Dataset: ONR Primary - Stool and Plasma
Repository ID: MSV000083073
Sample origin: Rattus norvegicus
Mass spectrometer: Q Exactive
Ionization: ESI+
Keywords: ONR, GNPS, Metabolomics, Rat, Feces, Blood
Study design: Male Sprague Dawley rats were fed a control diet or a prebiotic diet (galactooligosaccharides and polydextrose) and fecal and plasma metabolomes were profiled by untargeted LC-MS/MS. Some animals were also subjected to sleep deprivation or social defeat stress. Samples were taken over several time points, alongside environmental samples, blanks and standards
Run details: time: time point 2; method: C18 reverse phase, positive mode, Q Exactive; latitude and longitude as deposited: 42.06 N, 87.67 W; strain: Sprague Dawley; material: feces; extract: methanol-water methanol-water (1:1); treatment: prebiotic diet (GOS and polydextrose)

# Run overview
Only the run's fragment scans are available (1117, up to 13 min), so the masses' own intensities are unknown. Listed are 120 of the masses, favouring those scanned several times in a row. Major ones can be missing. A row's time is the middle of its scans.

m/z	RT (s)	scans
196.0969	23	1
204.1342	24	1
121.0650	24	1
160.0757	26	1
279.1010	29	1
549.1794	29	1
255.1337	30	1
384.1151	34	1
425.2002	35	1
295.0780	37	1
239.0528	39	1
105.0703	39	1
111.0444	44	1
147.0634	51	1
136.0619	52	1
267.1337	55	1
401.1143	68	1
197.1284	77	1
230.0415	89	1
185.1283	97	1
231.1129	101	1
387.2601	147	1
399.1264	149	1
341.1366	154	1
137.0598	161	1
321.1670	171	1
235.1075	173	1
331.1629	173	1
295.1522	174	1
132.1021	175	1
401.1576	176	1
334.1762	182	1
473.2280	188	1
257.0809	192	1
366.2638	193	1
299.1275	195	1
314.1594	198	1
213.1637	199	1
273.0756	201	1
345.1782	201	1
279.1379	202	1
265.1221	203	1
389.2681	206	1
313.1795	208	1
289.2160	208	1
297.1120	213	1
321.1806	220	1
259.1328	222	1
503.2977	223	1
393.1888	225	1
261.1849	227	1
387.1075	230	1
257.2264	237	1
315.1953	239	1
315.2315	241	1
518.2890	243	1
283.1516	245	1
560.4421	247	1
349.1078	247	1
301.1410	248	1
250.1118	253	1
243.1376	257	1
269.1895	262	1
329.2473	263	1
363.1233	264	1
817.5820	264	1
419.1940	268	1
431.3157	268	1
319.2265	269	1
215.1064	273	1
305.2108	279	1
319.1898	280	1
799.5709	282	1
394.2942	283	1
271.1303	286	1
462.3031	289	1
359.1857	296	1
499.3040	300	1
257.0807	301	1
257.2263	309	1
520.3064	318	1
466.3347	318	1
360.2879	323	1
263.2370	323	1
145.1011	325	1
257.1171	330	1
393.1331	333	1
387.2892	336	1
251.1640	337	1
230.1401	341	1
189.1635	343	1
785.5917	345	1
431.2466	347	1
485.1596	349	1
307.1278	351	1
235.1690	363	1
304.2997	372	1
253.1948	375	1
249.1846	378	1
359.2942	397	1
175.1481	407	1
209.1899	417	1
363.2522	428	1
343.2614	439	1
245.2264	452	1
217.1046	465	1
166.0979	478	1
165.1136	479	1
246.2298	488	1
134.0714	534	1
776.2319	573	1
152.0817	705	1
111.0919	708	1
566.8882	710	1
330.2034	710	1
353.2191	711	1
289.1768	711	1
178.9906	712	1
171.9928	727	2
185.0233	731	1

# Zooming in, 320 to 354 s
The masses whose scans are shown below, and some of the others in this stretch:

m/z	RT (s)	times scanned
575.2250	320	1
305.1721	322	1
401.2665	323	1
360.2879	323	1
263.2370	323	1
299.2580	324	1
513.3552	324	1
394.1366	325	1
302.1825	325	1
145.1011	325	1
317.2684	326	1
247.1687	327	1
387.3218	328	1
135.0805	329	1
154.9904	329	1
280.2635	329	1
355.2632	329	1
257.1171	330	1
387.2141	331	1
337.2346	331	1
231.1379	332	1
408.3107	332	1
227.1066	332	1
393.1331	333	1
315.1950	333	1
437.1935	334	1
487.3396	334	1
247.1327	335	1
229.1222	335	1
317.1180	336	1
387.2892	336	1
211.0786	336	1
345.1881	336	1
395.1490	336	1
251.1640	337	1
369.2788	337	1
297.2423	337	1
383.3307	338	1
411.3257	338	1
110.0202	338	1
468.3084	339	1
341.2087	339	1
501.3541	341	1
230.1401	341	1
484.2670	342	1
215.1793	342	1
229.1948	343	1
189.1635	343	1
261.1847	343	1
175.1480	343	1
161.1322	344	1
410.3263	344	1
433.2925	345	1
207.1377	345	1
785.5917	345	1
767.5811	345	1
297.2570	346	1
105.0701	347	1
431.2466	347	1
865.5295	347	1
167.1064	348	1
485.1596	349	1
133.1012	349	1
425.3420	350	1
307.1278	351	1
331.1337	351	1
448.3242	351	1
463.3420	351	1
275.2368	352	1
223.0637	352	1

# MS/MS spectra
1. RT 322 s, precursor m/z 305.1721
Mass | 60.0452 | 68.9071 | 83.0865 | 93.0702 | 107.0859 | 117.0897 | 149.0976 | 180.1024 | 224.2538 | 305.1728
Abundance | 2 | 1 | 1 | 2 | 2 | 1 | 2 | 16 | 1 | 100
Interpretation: Ion formula probably C16H26NaO4+. Another ion of the same compound would help confirm this.

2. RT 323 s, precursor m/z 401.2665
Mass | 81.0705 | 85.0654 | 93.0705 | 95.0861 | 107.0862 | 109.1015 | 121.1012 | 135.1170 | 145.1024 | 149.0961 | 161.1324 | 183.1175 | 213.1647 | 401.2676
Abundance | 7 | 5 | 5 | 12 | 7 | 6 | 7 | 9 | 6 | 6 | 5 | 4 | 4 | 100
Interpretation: Small ions: 161.1324 C12H17+, 149.0961 C10H13O+, 135.1170 C10H15+, 121.1012 C9H13+, 109.1015 C8H13+, 107.0862 C8H11+, 95.0861 C7H11+, 93.0705 C7H9+, 85.0654 C5H9O+, 81.0705 C6H9+. Candidate ion formulas, none certain: C23H38NaO4+ 0.38. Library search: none.

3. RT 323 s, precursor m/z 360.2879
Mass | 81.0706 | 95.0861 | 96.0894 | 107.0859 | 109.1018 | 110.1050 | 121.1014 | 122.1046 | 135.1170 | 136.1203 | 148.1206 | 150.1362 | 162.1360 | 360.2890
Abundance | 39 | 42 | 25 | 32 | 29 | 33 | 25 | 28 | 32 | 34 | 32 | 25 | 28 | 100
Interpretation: Small ions: 135.1170 C10H15+, 121.1014 C9H13+, 109.1018 C8H13+, 107.0859 C8H11+, 95.0861 C7H11+, 81.0706 C6H9+. Formula: undetermined. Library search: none.

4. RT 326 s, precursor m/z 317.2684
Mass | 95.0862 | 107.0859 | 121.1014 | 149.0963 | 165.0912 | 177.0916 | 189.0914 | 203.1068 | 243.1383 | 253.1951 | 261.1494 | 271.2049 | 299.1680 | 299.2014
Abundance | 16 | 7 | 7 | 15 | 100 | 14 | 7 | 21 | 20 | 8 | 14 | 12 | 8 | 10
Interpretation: Likely formula C18H36O4 ([M+H]+, ion C18H37O4+).

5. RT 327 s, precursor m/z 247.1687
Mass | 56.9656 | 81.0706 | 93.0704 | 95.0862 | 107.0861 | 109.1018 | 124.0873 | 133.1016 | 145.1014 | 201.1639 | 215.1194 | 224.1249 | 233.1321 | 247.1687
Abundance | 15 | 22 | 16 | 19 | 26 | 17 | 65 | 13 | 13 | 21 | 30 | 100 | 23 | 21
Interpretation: Ion formula C16H23O2+; adduct and structure open.

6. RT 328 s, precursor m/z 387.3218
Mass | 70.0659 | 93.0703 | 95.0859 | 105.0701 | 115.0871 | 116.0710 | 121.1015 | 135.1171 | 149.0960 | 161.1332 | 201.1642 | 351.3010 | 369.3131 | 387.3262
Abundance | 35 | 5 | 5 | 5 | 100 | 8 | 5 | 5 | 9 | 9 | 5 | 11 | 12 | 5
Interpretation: Tentatively 3-hydroxyhexadecanoyl ornithine, CCCCCCCCCCCCCC(O)CC(=O)NC(CCCN)C(=O)O or a related isomer (C21H42N2O4, [M+H]+). Estimated probability 0.54. Class: Carboxylic acids and derivatives.
Peak formulas, by exact mass:
  m/z 70.0659 C4H8N+
  m/z 93.0703 C7H9+
  m/z 95.0859 C7H11+
  m/z 105.0701 C8H9+
  m/z 115.0871 C5H11N2O+
  m/z 116.0710 C5H10NO2+
  m/z 121.1015 C9H13+
  m/z 135.1171 C10H15+
  m/z 149.0960 C10H13O+
  m/z 161.1332 C12H17+
  m/z 201.1642 C15H21+
  m/z 351.3010 C21H39N2O2+ loss of 2 H2O
  m/z 369.3131 C21H41N2O3+ loss of H2O
  m/z 387.3262 C21H43N2O4+ precursor

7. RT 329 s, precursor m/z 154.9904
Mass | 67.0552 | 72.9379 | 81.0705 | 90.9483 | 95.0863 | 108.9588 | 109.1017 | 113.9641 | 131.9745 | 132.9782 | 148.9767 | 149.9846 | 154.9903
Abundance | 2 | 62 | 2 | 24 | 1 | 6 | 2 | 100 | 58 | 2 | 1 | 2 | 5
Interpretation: Reads as inorganic or metal-containing ion. Estimated probability 0.80.

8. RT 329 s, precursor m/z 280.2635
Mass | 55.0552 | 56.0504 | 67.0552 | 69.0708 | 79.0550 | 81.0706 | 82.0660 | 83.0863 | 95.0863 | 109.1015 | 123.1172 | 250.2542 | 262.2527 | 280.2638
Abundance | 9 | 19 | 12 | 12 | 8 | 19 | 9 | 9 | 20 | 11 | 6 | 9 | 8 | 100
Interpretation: A weak lead: SPB 18:2;O2, C18H35NO2, [M+H-H2O]+. Estimated probability 0.65.
Peak formulas, by exact mass:
  m/z 55.0552 C4H7+
  m/z 56.0504 C3H6N+
  m/z 67.0552 C5H7+
  m/z 69.0708 C5H9+
  m/z 79.0550 C6H7+
  m/z 81.0706 C6H9+
  m/z 82.0660 C5H8N+
  m/z 83.0863 C6H11+
  m/z 95.0863 C7H11+
  m/z 109.1015 C8H13+
  m/z 123.1172 C9H15+
  m/z 250.2542 C17H32N+ loss of CH2O
  m/z 262.2527 C18H32N+ loss of H2O
  m/z 280.2638 C18H34NO+ precursor

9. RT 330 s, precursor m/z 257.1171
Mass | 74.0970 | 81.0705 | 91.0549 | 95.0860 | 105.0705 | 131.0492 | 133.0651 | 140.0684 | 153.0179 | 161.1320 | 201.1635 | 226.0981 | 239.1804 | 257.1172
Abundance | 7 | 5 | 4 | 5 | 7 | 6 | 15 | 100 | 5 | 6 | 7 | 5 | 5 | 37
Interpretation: Ion formula probably C16H17O3+. Some main peaks are unassigned, so the spectrum may be mixed.

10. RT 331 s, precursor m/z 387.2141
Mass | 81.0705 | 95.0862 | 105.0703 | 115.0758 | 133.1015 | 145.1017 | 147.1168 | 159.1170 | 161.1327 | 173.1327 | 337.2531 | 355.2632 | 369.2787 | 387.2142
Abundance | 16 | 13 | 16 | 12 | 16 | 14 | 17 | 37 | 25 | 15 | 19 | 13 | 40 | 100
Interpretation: Ion formula probably C21H32NaO5+. Another ion of the same compound would help confirm this. Estimated probability 0.66.
Peak formulas, by exact mass:
  m/z 81.0705 C6H9+
  m/z 95.0862 C7H11+
  m/z 105.0703 C8H9+
  m/z 115.0758 C6H11O2+
  m/z 133.1015 C10H13+
  m/z 145.1017 C11H13+
  m/z 147.1168 C11H15+
  m/z 159.1170 C12H15+
  m/z 161.1327 C12H17+
  m/z 173.1327 C13H17+
  m/z 387.2142 C21H32NaO5+ precursor

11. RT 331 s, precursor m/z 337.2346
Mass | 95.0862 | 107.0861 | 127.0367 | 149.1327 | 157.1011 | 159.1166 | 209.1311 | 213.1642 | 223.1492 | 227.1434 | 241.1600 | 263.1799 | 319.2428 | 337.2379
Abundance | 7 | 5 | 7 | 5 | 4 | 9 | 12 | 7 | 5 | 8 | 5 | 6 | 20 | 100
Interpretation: Small ions: 107.0861 C8H11+, 95.0862 C7H11+. Formula: undetermined. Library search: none.

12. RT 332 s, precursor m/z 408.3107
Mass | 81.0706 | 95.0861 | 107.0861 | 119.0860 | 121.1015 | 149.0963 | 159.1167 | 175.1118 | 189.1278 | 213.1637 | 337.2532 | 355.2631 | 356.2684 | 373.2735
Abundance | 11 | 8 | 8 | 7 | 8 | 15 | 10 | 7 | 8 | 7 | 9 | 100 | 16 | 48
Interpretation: Tentatively 7alpha-hydroxy-3-oxo-5beta-cholan-24-oate, CC(CCC(=O)O)C1CCC2C3C(O)CC4CC(=O)CCC4(C)C3CCC12C or a related isomer (C24H38O4, [M+NH4]+). Estimated probability 0.68. Class: Steroids and steroid derivatives.
Peak formulas, by exact mass:
  m/z 81.0706 C6H9+
  m/z 95.0861 C7H11+
  m/z 107.0861 C8H11+
  m/z 119.0860 C9H11+
  m/z 121.1015 C9H13+
  m/z 149.0963 C10H13O+
  m/z 159.1167 C12H15+
  m/z 175.1118 C12H15O+
  m/z 189.1278 C13H17O+
  m/z 213.1637 C16H21+
  m/z 337.2532 C24H33O+
  m/z 355.2631 C24H35O2+ loss of 2 H2O + NH3
  m/z 373.2735 C24H37O3+ loss of H2O + NH3

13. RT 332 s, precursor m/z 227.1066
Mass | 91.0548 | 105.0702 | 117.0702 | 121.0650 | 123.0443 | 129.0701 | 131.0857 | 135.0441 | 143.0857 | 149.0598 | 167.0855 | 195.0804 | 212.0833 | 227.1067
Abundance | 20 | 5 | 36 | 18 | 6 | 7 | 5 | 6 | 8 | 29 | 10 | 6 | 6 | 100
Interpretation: [M+H]+ of C15H14O2; best candidate, uncertain: Pinosylvin methyl ether, COc1cc(O)cc(C=Cc2ccccc2)c1. Estimated probability 0.65. Class: Stilbenes.
Structure candidates for C15H14O2 [M+H]+, most likely first:
  Pinosylvin methyl ether, COc1cc(O)cc(C=Cc2ccccc2)c1, p=0.65
  C=C1C(OC)=CC(=O)C1C=Cc1ccccc1, p=0.04
  5-methoxy-2-[(E)-2-phenylethenyl]phenol, COc1ccc(C=Cc2ccccc2)c(O)c1, p=0.03
  not listed, p=0.28
Peak formulas, by exact mass:
  m/z 91.0548 C7H7+
  m/z 105.0702 C8H9+
  m/z 117.0702 C9H9+
  m/z 121.0650 C8H9O+
  m/z 123.0443 C7H7O2+
  m/z 129.0701 C10H9+ loss of C5H6O2
  m/z 131.0857 C10H11+ loss of C5H4O2
  m/z 135.0441 C8H7O2+ loss of C7H8
  m/z 143.0857 C11H11+ loss of C4H4O2
  m/z 149.0598 C9H9O2+ loss of C6H6
  m/z 167.0855 C13H11+ loss of C2H4O2
  m/z 195.0804 C14H11O+ loss of CH4O
  m/z 212.0833 C14H12O2+•
  m/z 227.1067 C15H15O2+ precursor

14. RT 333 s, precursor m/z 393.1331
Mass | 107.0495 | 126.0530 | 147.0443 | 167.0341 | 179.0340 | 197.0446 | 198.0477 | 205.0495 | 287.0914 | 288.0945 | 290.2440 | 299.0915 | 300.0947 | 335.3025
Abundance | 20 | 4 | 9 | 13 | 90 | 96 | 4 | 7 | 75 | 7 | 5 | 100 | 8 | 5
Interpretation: Likely formula C23H20O6 ([M+H]+, ion C23H21O6+). Estimated probability 1.00.
Structure candidates for C23H20O6 [M+H]+, most likely first:
  COc1cc(O)c(Cc2ccccc2O)c(O)c1C(=O)C=Cc1ccc(O)cc1, p=0.17
  methylphelligrin A, COc1cc2c(c(O)c1Cc1ccccc1O)C(=O)CC(c1ccc(O)cc1)O2, p=0.14
  Methylphelligrin B, COc1cc(O)c2c(c1Cc1ccccc1O)OC(c1ccc(O)cc1)CC2=O, p=0.11
  COc1cc(O)c(Cc2ccccc2O)c2c1C(=O)CC(c1ccc(O)cc1)O2 (in silico), p=0.10
  not listed, p=0.48
Peak formulas, by exact mass:
  m/z 107.0495 C7H7O+
  m/z 147.0443 C9H7O2+
  m/z 167.0341 C8H7O4+
  m/z 179.0340 C9H7O4+
  m/z 197.0446 C9H9O5+
  m/z 205.0495 C11H9O4+
  m/z 287.0914 C16H15O5+
  m/z 299.0915 C17H15O5+ loss of C6H6O

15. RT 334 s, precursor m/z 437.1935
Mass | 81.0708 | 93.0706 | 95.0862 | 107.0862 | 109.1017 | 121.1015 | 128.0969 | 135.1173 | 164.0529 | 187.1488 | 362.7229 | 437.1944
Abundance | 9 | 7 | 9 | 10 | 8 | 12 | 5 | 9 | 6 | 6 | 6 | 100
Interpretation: Ion formula probably C24H30NaO6+. Estimated probability 0.71.
Peak formulas, by exact mass:
  m/z 81.0708 C6H9+
  m/z 93.0706 C7H9+
  m/z 95.0862 C7H11+
  m/z 107.0862 C8H11+
  m/z 109.1017 C8H13+
  m/z 121.1015 C9H13+
  m/z 135.1173 C10H15+
  m/z 187.1488 C14H19+
  m/z 437.1944 C24H30NaO6+ precursor

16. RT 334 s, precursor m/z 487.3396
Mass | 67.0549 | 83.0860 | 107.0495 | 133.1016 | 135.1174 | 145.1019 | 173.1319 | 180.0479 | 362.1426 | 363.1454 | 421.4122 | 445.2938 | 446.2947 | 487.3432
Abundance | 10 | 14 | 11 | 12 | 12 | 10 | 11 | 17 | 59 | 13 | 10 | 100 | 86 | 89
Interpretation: Ion formula probably C28H48NaO5+. A better scan would help confirm this.

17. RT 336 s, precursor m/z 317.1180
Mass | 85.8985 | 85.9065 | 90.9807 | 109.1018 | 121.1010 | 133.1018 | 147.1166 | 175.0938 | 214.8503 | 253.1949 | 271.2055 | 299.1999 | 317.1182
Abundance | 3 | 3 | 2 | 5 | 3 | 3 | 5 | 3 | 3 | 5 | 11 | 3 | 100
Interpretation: Small ions: 147.1166 C11H15+, 133.1018 C10H13+, 121.1010 C9H13+, 109.1018 C8H13+. Formula: undetermined. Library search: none.

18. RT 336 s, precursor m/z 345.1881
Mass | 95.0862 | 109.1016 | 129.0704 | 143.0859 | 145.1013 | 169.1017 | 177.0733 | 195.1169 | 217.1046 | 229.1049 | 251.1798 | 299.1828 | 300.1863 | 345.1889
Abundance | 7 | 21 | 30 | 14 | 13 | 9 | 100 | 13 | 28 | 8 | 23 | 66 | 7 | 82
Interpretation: Likely formula C21H28O2S ([M+H]+, ion C21H29O2S+). Estimated probability 0.88. Class: Prenol lipids.
Peak formulas, by exact mass:
  m/z 95.0862 C7H11+
  m/z 109.1016 C8H13+
  m/z 129.0704 C10H9+
  m/z 143.0859 C11H11+
  m/z 145.1013 C11H13+
  m/z 169.1017 C13H13+
  m/z 177.0733 C11H13S+
  m/z 195.1169 C15H15+
  m/z 217.1046 C14H17S+
  m/z 229.1049 C15H17S+
  m/z 251.1798 C19H23+ loss of C2H6O2S
  m/z 299.1828 C20H27S+ loss of CH2O2
  m/z 345.1889 C21H29O2S+ precursor

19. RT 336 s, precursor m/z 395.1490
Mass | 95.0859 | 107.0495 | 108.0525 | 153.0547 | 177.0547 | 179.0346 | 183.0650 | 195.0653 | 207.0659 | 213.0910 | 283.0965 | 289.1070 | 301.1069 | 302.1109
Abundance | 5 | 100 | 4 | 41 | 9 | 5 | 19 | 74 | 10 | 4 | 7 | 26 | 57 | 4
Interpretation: [M+H]+ of C23H22O6; best candidate, uncertain: COc1cc(O)c(Cc2ccccc2O)c(O)c1C(=O)CCc1ccc(O)cc1. Estimated probability 0.59. Class: Diarylheptanoids.
Structure candidates for C23H22O6 [M+H]+, most likely first:
  COc1cc(O)c(Cc2ccccc2O)c(O)c1C(=O)CCc1ccc(O)cc1, p=0.59
  not listed, p=0.41
Peak formulas, by exact mass:
  m/z 95.0859 C7H11+
  m/z 107.0495 C7H7O+
  m/z 153.0547 C8H9O3+
  m/z 177.0547 C10H9O3+
  m/z 179.0346 C9H7O4+
  m/z 183.0650 C9H11O4+
  m/z 195.0653 C10H11O4+
  m/z 207.0659 C11H11O4+
  m/z 213.0910 C14H13O2+
  m/z 283.0965 C17H15O4+
  m/z 289.1070 C16H17O5+
  m/z 301.1069 C17H17O5+ loss of C6H6O

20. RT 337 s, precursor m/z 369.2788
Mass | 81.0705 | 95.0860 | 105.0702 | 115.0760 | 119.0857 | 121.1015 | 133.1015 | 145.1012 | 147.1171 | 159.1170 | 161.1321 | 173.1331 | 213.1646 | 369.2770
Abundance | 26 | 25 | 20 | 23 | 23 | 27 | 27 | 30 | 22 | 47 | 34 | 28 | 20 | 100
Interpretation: Small ions: 173.1331 C13H17+, 159.1170 C12H15+, 147.1171 C11H15+, 145.1012 C11H13+, 133.1015 C10H13+, 121.1015 C9H13+, 119.0857 C9H11+, 115.0760 C6H11O2+, 105.0702 C8H9+, 95.0860 C7H11+, 81.0705 C6H9+. Formula: undetermined. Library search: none.

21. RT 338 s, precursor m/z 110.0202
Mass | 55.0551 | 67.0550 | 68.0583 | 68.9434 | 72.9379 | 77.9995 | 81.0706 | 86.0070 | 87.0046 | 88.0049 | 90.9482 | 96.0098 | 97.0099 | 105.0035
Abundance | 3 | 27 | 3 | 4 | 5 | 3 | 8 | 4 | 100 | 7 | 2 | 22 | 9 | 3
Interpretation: Reads as inorganic or metal-containing ion. A better scan would help confirm this. Estimated probability 0.89.

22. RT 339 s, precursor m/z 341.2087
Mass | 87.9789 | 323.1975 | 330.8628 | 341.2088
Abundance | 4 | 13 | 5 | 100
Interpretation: Ion formula probably C20H30NaO3+.

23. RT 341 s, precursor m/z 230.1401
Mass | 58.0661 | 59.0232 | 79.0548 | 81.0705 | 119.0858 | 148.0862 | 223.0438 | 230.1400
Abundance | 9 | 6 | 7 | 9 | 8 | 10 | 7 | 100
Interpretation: Ion formula probably C12H16N5+. Another ion of the same compound would help confirm this. Estimated probability 0.75.
Peak formulas, by exact mass:
  m/z 58.0661 C3H8N+
  m/z 79.0548 C6H7+
  m/z 81.0705 C6H9+
  m/z 119.0858 C9H11+
  m/z 230.1400 C12H16N5+ precursor

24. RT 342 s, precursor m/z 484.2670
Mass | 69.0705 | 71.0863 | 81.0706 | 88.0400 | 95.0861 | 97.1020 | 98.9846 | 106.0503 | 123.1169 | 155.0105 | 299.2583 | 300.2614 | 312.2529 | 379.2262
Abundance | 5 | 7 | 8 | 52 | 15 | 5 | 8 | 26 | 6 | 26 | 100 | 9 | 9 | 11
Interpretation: A weak lead: LPS 15:0, C21H42NO9P, [M+H]+. Estimated probability 0.60.
Peak formulas, by exact mass:
  m/z 69.0705 C5H9+
  m/z 71.0863 C5H11+
  m/z 81.0706 C6H9+
  m/z 88.0400 C3H6NO2+
  m/z 95.0861 C7H11+
  m/z 97.1020 C7H13+
  m/z 98.9846 H4O4P+
  m/z 106.0503 C3H8NO3+
  m/z 123.1169 C9H15+
  m/z 155.0105 C3H8O5P+
  m/z 299.2583 C18H35O3+
  m/z 312.2529 C18H34NO3+
  m/z 379.2262 C18H36O6P+

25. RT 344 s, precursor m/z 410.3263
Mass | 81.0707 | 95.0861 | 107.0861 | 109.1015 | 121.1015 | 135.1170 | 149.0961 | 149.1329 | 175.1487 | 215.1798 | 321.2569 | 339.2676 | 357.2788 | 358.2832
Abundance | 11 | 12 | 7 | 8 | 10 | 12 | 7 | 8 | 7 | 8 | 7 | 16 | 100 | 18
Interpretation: Likely Deoxycholic acid, CC(CCC(=O)O)C1CCC2C3CCC4CC(O)CCC4(C)C3CC(O)C12C or a close isomer (C24H40O4, [M+NH4]+). Estimated probability 0.83. Class: Steroids and steroid derivatives.
Structure candidates for C24H40O4 [M+NH4]+, most likely first:
  Deoxycholic acid, CC(CCC(=O)O)C1CCC2C3CCC4CC(O)CCC4(C)C3CC(O)C12C, p=0.20
  Hyodeoxycholic acid, CC(CCC(=O)O)C1CCC2C3CC(O)C4CC(O)CCC4(C)C3CCC12C, p=0.08
  ChenoDeoxyCholic acid, CC(CCC(=O)O)C1CCC2C3C(O)CC4CC(O)CCC4(C)C3CCC12C, p=0.08
  CC(CCC(=O)O)C1CCC2C3CCC4CC(O)CCC4(C)C3C(O)CC12C, p=0.04
  11beta,12beta-Dihydroxy-5beta-cholan-24-oic Acid, CC(CCC(=O)O)C1CCC2C3CCC4CCCCC4(C)C3C(O)C(O)C12C, p=0.04
  not listed, p=0.56
Peak formulas, by exact mass:
  m/z 81.0707 C6H9+
  m/z 95.0861 C7H11+
  m/z 107.0861 C8H11+
  m/z 109.1015 C8H13+
  m/z 121.1015 C9H13+
  m/z 135.1170 C10H15+
  m/z 149.0961 C10H13O+
  m/z 149.1329 C11H17+
  m/z 175.1487 C13H19+
  m/z 215.1798 C16H23+
  m/z 357.2788 C24H37O2+ loss of 2 H2O + NH3

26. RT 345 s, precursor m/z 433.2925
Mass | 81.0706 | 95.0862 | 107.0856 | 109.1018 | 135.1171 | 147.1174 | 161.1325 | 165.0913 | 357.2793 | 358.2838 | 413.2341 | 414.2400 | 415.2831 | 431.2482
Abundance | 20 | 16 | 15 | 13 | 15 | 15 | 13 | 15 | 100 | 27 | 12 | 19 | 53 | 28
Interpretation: Ion formula probably C24H42NaO5+. Another ion of the same compound would help confirm this. Estimated probability 0.63.
Peak formulas, by exact mass:
  m/z 81.0706 C6H9+
  m/z 95.0862 C7H11+
  m/z 107.0856 C8H11+
  m/z 109.1018 C8H13+
  m/z 135.1171 C10H15+
  m/z 147.1174 C11H15+
  m/z 161.1325 C12H17+
  m/z 165.0913 C10H13O2+
  m/z 357.2793 C24H37O2+
  m/z 415.2831 C24H40NaO4+ loss of H2O

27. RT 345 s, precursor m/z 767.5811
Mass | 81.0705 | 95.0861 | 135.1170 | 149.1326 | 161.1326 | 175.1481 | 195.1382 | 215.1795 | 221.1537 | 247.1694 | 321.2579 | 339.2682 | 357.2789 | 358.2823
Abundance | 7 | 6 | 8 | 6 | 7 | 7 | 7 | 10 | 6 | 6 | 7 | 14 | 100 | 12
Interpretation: Tentatively CC(CCC(=O)OC1CCC2(C)C(CCC3C2CC(O)C2(C)C(C(C)CCC(=O)O)CCC32)C1)C1CCC2C3CCC4CC(O)CCC4(C)C3CC(O)C12C or a related isomer (C48H78O7, [M+H]+). Estimated probability 0.51. Class: Steroids and steroid derivatives.
Peak formulas, by exact mass:
  m/z 81.0705 C6H9+
  m/z 95.0861 C7H11+
  m/z 135.1170 C10H15+
  m/z 149.1326 C11H17+
  m/z 161.1326 C12H17+
  m/z 175.1481 C13H19+
  m/z 195.1382 C12H19O2+
  m/z 215.1795 C16H23+
  m/z 221.1537 C14H21O2+
  m/z 247.1694 C16H23O2+
  m/z 321.2579 C24H33+
  m/z 339.2682 C24H35O+
  m/z 357.2789 C24H37O2+

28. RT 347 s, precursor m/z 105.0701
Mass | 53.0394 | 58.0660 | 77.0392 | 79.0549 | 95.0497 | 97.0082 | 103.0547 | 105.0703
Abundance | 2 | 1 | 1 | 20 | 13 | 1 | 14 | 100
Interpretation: Ion formula C8H9+; adduct and structure open.

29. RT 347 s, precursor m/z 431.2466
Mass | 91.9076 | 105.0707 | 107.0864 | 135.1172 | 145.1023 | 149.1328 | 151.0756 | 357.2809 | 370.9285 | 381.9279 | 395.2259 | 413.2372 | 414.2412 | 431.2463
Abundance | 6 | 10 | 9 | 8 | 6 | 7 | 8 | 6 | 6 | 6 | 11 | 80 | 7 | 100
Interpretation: Precursor loses H2O to 413.2372, 2 H2O to 395.2259. Small ions: 149.1328 C11H17+, 135.1172 C10H15+, 107.0864 C8H11+. Formula: undetermined. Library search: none.

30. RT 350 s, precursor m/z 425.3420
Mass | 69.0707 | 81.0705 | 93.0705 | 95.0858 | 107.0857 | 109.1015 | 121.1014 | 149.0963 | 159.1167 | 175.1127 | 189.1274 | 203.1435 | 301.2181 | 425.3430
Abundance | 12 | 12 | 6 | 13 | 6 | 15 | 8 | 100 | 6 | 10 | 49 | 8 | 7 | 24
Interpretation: [M+H]+ of C29H44O2; best candidate, uncertain: alpha-Tocotrienol, CC(C)=CCCC(C)=CCCC(C)=CCCC1(C)CCc2c(C)c(O)c(C)c(C)c2O1. Estimated probability 0.62. Class: Prenol lipids.
Structure candidates for C29H44O2 [M+H]+, most likely first:
  alpha-Tocotrienol, CC(C)=CCCC(C)=CCCC(C)=CCCC1(C)CCc2c(C)c(O)c(C)c(C)c2O1, p=0.62
  not listed, p=0.38
Peak formulas, by exact mass:
  m/z 69.0707 C5H9+
  m/z 81.0705 C6H9+
  m/z 93.0705 C7H9+
  m/z 95.0858 C7H11+
  m/z 107.0857 C8H11+
  m/z 109.1015 C8H13+
  m/z 121.1014 C9H13+
  m/z 149.0963 C10H13O+
  m/z 159.1167 C12H15+
  m/z 175.1127 C12H15O+
  m/z 189.1274 C13H17O+
  m/z 203.1435 C14H19O+
  m/z 301.2181 C20H29O2+
  m/z 425.3430 C29H45O2+ precursor

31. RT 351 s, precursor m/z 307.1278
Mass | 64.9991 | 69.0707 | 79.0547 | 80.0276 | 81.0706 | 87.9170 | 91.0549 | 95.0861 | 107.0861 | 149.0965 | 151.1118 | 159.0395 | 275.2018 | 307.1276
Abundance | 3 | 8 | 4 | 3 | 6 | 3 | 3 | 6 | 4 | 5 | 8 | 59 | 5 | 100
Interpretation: Small ions: 151.1118 C10H15O+, 149.0965 C10H13O+, 107.0861 C8H11+, 95.0861 C7H11+, 91.0549 C7H7+, 81.0706 C6H9+, 79.0547 C6H7+. Formula: undetermined. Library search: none.

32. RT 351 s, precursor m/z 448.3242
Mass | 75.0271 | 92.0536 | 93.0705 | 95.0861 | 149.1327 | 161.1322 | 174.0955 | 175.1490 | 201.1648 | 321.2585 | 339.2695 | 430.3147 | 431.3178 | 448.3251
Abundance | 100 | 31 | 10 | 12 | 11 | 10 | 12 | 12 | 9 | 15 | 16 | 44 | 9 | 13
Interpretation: Likely formula C27H47NO3S ([M+H-H2O]+, ion C27H46NO2S+). A better scan would help confirm this. Estimated probability 0.78.
Structure candidates for C27H47NO3S [M+H-H2O]+, most likely first:
  CSCCNC(=O)CCC(C)C1CCC2C3C(O)CC4CC(O)CCC4(C)C3CCC12C, p=0.17
  CSCCNC(=O)CCC(C)C1CCC2C3CC(O)C4CC(O)CCC4(C)C3CCC12C (in silico), p=0.08
  not listed, p=0.75
Peak formulas, by exact mass:
  m/z 75.0271 C3H7S+
  m/z 92.0536 C3H10NS+
  m/z 93.0705 C7H9+
  m/z 95.0861 C7H11+
  m/z 149.1327 C11H17+
  m/z 161.1322 C12H17+
  m/z 174.0955 C8H16NOS+
  m/z 175.1490 C13H19+
  m/z 201.1648 C15H21+
  m/z 321.2585 C24H33+
  m/z 339.2695 C24H35O+
  m/z 430.3147 C27H44NOS+ loss of H2O
  m/z 448.3251 C27H46NO2S+ precursor

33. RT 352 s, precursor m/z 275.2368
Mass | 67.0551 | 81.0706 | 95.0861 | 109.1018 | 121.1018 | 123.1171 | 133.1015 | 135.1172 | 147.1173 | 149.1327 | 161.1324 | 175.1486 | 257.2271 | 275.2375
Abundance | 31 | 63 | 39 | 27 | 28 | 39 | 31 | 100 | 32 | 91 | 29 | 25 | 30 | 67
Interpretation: Precursor loses H2O to 257.2271. Small ions: 161.1324 C12H17+, 149.1327 C11H17+, 147.1173 C11H15+, 135.1172 C10H15+, 133.1015 C10H13+, 123.1171 C9H15+, 121.1018 C9H13+, 109.1018 C8H13+, 95.0861 C7H11+, 81.0706 C6H9+. Formula: undetermined. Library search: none.

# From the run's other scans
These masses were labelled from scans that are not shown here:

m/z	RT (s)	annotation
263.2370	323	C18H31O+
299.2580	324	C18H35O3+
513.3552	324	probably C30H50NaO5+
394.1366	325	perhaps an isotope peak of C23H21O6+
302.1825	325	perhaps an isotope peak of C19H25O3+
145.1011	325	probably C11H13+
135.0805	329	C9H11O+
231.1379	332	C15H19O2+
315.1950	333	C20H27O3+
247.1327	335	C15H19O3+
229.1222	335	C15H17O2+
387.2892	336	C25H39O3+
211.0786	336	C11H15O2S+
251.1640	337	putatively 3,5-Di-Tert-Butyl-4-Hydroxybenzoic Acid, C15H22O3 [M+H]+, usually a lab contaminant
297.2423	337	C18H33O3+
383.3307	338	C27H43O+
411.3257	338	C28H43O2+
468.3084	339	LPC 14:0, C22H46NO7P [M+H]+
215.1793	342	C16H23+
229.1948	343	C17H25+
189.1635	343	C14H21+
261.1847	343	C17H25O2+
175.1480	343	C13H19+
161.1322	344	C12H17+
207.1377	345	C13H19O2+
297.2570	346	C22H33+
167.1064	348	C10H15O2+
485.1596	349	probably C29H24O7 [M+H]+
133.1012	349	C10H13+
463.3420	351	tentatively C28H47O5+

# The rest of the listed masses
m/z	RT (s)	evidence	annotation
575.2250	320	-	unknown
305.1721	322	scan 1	tentatively C16H26NaO4+
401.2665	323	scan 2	unknown
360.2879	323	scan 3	unknown
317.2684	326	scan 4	probably C18H36O4 [M+H]+
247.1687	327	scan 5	probably C16H23O2+
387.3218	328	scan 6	tentatively 3-hydroxyhexadecanoyl ornithine or an isomer, C21H42N2O4 [M+H]+
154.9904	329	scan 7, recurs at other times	probably an inorganic or metal-containing ion (perhaps background, or a peak's tail)
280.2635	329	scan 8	tentatively SPB 18:2;O2, C18H35NO2 [M+H-H2O]+
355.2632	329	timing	probably [M+H-2H2O]+ of the molecule that gives 408.3107 (tentatively 7alpha-hydroxy-3-oxo-5beta-cholan-24-oate or an isomer)
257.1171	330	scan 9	tentatively C16H17O3+ (the spectrum may be mixed)
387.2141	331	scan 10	tentatively C21H32NaO5+
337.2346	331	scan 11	unknown
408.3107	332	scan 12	tentatively 7alpha-hydroxy-3-oxo-5beta-cholan-24-oate or an isomer, C24H38O4 [M+NH4]+
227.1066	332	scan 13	tentatively Pinosylvin methyl ether, C15H14O2 [M+H]+
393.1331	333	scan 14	probably C23H20O6 [M+H]+
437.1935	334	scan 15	tentatively C24H30NaO6+
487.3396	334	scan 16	tentatively C28H48NaO5+
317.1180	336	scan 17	unknown
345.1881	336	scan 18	probably C21H28O2S [M+H]+
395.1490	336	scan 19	tentatively COc1cc(O)c(Cc2ccccc2O)c(O)c1C(=O)CCc1ccc(O)cc1, C23H22O6 [M+H]+
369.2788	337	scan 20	unknown
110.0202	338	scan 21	probably an inorganic or metal-containing ion
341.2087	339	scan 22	tentatively C20H30NaO3+
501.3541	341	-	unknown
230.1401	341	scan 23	tentatively C12H16N5+
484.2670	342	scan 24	tentatively LPS 15:0, C21H42NO9P [M+H]+
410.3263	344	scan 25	likely Deoxycholic acid or an isomer, C24H40O4 [M+NH4]+
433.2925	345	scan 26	tentatively C24H42NaO5+
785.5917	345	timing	probably [2M+H]+ of the molecule that gives 410.3263 (likely Deoxycholic acid or an isomer)
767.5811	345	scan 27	tentatively CC(CCC(=O)OC1CCC2(C)C(CCC3C2CC(O)C2(C)C(C(C)CCC(=O)O)CCC32)C1)C1CCC2C3CCC4CC(O)CCC4(C)C3CC(O)C12C or an isomer, C48H78O7 [M+H]+
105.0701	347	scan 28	probably C8H9+
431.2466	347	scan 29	unknown
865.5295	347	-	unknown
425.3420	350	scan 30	tentatively alpha-Tocotrienol, C29H44O2 [M+H]+
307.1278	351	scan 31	unknown
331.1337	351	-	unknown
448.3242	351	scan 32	probably C27H47NO3S [M+H-H2O]+
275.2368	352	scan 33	unknown
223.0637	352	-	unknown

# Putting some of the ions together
- At 332 s, 2 masses probably come from one molecule, tentatively 7alpha-hydroxy-3-oxo-5beta-cholan-24-oate or an isomer (C24H38O4): 408.3107 [M+NH4]+ and 355.2632 [M+H-2H2O]+.
- At 344 s, 2 masses probably come from one molecule, likely Deoxycholic acid or an isomer (C24H40O4): 410.3263 [M+NH4]+ and 785.5917 [2M+H]+.